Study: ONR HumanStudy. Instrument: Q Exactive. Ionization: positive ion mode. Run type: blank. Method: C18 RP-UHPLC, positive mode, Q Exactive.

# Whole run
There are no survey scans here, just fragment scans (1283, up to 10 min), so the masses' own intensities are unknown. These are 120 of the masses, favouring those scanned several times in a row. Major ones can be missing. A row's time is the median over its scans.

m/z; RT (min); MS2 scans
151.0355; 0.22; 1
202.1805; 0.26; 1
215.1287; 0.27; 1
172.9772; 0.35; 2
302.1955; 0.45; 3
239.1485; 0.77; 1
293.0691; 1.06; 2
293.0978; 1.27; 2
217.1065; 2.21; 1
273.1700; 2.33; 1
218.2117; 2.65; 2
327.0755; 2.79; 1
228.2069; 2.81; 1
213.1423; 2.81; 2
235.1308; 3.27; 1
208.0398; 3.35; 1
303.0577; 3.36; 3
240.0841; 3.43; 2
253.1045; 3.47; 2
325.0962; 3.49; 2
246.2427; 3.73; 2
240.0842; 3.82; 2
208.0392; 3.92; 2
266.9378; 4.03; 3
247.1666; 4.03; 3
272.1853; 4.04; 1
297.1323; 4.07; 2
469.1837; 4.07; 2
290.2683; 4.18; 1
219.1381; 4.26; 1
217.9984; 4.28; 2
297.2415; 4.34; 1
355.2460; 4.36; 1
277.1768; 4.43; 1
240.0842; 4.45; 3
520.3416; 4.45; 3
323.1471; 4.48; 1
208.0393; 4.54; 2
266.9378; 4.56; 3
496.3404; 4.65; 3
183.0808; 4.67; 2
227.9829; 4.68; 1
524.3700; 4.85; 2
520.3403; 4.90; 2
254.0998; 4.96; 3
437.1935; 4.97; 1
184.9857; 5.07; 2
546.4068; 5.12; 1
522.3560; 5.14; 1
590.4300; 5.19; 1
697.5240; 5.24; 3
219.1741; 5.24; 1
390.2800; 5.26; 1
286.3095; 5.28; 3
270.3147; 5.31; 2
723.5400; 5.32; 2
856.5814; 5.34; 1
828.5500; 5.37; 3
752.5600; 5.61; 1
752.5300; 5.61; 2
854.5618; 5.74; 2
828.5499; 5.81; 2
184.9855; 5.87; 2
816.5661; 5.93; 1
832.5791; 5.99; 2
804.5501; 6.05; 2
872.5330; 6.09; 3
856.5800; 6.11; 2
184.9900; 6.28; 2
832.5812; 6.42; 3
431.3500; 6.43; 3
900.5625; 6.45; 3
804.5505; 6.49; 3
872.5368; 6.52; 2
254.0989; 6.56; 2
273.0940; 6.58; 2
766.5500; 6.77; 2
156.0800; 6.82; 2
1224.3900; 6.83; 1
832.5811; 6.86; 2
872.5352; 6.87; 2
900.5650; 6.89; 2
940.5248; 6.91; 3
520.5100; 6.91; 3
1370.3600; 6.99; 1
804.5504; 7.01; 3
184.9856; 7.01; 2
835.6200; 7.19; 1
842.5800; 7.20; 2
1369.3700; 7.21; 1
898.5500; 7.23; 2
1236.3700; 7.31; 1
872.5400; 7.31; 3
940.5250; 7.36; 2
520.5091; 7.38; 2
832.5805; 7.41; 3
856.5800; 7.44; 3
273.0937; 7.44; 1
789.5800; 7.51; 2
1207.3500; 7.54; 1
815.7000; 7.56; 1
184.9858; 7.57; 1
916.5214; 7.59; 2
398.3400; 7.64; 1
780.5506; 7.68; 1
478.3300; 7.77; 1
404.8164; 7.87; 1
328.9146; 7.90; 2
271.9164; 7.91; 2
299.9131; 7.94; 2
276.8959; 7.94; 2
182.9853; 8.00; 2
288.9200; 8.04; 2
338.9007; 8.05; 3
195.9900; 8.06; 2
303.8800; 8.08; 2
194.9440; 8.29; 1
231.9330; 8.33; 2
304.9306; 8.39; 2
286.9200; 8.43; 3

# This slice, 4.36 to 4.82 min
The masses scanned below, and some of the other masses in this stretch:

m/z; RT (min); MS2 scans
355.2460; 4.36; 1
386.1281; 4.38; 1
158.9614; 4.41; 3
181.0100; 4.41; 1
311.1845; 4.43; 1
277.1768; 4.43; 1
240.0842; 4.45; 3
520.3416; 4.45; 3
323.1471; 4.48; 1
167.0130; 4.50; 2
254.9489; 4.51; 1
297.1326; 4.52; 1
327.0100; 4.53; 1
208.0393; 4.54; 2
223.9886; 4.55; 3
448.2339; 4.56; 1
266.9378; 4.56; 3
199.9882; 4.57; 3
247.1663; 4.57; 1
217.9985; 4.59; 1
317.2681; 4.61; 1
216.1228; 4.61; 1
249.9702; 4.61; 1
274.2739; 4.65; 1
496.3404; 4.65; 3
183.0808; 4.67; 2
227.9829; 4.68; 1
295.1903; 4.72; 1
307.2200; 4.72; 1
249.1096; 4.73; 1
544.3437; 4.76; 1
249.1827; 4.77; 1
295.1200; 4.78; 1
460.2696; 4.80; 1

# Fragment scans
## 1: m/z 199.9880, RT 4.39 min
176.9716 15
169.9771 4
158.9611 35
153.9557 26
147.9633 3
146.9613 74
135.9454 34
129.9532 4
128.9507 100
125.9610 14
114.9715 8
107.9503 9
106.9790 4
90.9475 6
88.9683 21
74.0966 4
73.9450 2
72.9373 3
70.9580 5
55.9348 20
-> Likely inorganic or metal-containing ion. (p = 0.80)

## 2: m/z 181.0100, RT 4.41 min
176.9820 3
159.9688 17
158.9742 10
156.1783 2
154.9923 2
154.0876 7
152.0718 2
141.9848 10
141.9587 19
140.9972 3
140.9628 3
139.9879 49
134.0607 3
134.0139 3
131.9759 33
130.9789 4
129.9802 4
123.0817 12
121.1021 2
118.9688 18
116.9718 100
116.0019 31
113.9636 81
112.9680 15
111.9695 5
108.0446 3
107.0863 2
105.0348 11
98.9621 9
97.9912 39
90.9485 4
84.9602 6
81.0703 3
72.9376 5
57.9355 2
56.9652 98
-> Likely inorganic or metal-containing ion. (p = 0.80)

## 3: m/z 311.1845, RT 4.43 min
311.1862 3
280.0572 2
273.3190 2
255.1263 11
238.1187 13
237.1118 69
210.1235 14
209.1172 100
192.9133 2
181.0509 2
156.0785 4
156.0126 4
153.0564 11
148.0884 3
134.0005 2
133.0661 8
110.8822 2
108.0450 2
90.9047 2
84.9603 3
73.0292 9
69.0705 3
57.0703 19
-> C17H27O5+; most likely C17H26O5 as [M+H]+. No structure assigned. (p = 0.79).
Fragment ions:
  311.1862 = precursor
  238.1187 = C13H18O4+•
  237.1118 = C13H17O4+ (C4H10O lost)
  209.1172 = C12H17O3+
  73.0292 = C3H5O2+
  57.0703 = C4H9+

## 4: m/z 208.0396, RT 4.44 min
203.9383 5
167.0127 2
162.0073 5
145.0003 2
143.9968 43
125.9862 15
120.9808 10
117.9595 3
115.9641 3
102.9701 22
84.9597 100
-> Probably not a sample metabolite as such: calcium adduct ion, CaC7H10N3O2+. (p = 0.80)

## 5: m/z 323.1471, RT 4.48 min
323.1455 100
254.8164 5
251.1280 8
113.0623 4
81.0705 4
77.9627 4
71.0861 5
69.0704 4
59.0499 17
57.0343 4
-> Tentative composition C15H24NaO6+. A better scan would help confirm this. (p = 0.69).
Fragment ions:
  323.1455 = precursor
  251.1280 = C14H19O4+
  81.0705 = C6H9+
  71.0861 = C5H11+
  69.0704 = C5H9+
  59.0499 = C3H7O+
  57.0343 = C3H5O+

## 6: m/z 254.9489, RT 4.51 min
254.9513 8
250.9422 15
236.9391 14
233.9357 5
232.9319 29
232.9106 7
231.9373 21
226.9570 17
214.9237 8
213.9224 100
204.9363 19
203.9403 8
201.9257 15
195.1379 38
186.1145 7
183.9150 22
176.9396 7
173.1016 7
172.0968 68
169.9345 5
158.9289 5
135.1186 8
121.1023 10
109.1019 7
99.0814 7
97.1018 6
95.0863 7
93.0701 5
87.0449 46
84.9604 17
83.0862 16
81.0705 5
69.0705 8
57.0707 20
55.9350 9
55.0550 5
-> Likely inorganic or metal-containing ion. A better scan would help confirm this. (p = 0.78)

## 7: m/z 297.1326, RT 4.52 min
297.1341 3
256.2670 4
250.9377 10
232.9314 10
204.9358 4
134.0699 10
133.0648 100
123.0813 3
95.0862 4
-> C15H21O6+; most likely C15H20O6 as [M+H]+. No structure assigned. (p = 0.85).
Fragment ions:
  297.1341 = precursor
  133.0648 = C9H9O+

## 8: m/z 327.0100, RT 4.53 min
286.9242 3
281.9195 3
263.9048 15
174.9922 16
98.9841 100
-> Tentative composition C9H19Cl3O4P+. (p = 0.80).
Candidates for C9H18Cl3O4P [M+H]+, with the chance of each:
  Tris(2-chloropropyl) phosphate, CC(Cl)COP(=O)(OCC(C)Cl)OCC(C)Cl 37%
  Tris(1-chloro-2-propyl)phosphate, CC(CCl)OP(=O)(OC(C)CCl)OC(C)CCl 17%
  bis(1-chloropropan-2-yl) 2-chloropropyl phosphate, CC(Cl)COP(=O)(OC(C)CCl)OC(C)CCl 6%
  1-chloropropan-2-yl bis(2-chloropropyl) phosphate, CC(Cl)COP(=O)(OCC(C)Cl)OC(C)CCl 4%
  Tris(3-chloropropyl) phosphate, O=P(OCCCCl)(OCCCCl)OCCCCl 4%
  something else 32%

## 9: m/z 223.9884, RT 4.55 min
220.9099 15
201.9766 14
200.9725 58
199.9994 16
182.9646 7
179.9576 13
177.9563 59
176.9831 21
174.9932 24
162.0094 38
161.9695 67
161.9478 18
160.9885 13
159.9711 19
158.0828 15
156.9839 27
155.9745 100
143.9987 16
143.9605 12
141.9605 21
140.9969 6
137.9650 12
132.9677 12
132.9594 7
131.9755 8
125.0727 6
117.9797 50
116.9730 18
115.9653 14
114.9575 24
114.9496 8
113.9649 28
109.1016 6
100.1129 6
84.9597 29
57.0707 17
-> Likely inorganic or metal-containing ion. A better scan would help confirm this. (p = 0.78)

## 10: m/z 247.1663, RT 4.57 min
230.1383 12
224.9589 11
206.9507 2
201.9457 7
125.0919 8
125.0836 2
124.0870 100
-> Tentative composition C12H19N6+. A better scan would help confirm this. (p = 0.77).
Fragment ions:
  124.0870 = C6H10N3+

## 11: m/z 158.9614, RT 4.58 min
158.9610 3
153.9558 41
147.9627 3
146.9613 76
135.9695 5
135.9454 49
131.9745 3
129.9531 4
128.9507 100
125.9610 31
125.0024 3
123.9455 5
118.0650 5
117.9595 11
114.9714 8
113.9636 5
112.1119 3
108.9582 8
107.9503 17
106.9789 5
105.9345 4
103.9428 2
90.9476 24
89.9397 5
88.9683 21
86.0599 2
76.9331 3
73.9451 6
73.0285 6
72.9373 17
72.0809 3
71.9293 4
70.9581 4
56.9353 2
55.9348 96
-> Likely salt cluster ion. (p = 0.80)

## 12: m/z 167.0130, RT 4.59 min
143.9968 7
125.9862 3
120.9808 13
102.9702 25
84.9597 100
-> Likely inorganic or metal-containing ion. (p = 0.80)

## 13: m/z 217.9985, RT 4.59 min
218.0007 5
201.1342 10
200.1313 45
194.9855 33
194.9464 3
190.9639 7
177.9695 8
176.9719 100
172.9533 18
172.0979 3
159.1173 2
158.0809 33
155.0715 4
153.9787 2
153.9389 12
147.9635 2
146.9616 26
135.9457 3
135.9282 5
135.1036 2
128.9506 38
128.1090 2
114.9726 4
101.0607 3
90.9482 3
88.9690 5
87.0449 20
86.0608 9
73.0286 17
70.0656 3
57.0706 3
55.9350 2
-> Likely inorganic or metal-containing ion. (p = 0.80)

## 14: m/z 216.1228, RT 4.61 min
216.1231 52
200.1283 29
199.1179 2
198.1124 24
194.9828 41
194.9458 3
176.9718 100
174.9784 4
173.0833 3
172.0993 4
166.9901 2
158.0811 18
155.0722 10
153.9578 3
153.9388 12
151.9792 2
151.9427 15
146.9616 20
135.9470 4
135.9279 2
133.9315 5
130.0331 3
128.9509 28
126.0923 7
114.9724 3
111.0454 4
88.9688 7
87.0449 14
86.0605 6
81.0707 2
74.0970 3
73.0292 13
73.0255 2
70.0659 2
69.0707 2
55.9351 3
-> Tentative composition C10H18NO4+. A better scan would help confirm this. Some main peaks are unassigned, so the spectrum may be mixed.

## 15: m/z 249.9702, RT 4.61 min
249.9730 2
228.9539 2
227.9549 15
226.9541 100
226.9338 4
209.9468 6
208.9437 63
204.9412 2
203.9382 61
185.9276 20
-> Likely inorganic or metal-containing ion. (p = 0.80)

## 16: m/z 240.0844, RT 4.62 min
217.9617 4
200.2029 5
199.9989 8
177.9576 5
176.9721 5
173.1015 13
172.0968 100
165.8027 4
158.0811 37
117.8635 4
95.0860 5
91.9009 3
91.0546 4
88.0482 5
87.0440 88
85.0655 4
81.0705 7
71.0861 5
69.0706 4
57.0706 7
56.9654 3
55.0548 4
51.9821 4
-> C11H14NO5+; most likely C11H13NO5 as [M+H]+. No structure assigned. (p = 0.71).
Fragment ions:
  158.0811 = C7H12NO3+ (C4H2O2 lost)
  95.0860 = C7H11+
  91.0546 = C7H7+
  87.0440 = C4H7O2+
  85.0655 = C5H9O+
  81.0705 = C6H9+
  71.0861 = C5H11+
  57.0706 = C4H9+
  55.0548 = C4H7+

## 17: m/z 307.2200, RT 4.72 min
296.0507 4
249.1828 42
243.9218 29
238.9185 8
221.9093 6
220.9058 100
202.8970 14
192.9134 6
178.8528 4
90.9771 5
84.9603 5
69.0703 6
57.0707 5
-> No annotation.

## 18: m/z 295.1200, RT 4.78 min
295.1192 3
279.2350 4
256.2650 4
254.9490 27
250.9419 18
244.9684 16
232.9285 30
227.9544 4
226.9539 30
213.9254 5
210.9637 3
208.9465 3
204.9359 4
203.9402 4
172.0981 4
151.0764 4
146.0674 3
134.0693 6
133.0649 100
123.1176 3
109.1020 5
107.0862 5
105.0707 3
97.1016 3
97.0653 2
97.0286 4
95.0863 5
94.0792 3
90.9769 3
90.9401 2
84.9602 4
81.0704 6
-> No annotation.

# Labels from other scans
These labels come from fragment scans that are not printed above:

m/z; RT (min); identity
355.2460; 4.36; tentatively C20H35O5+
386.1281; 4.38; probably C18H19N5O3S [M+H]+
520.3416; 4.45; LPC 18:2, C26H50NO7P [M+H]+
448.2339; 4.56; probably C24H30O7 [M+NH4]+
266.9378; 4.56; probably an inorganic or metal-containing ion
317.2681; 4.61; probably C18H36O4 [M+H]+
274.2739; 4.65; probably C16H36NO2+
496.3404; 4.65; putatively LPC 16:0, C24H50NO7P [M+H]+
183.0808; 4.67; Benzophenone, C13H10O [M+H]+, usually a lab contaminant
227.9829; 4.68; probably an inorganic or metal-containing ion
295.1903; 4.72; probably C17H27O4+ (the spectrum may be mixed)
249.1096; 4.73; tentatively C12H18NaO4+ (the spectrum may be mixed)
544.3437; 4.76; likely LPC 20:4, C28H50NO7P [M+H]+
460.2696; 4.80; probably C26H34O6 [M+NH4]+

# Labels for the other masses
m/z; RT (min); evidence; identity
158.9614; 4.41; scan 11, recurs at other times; probably a salt cluster ion (perhaps background, or a peak's tail)
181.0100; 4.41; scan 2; probably an inorganic or metal-containing ion
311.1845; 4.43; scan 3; probably C17H26O5 [M+H]+
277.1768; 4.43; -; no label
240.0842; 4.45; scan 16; probably C11H13NO5 [M+H]+
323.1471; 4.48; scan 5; tentatively C15H24NaO6+
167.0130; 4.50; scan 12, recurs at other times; probably an inorganic or metal-containing ion (perhaps background, or a peak's tail)
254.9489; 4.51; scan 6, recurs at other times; probably an inorganic or metal-containing ion (perhaps background, or a peak's tail)
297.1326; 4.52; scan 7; probably C15H20O6 [M+H]+
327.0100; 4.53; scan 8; tentatively C9H19Cl3O4P+
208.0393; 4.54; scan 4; probably a calcium adduct ion
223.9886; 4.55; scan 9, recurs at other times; probably an inorganic or metal-containing ion (perhaps background, or a peak's tail)
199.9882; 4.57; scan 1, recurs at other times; probably an inorganic or metal-containing ion (perhaps background, or a peak's tail)
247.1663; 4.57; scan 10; tentatively C12H19N6+
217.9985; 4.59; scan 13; probably an inorganic or metal-containing ion
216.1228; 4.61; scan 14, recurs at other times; tentatively C10H18NO4+ (the spectrum may be mixed) (perhaps background, or a peak's tail)
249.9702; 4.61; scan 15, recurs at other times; probably an inorganic or metal-containing ion (perhaps background, or a peak's tail)
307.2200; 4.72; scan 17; no label
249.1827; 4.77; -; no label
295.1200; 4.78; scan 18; no label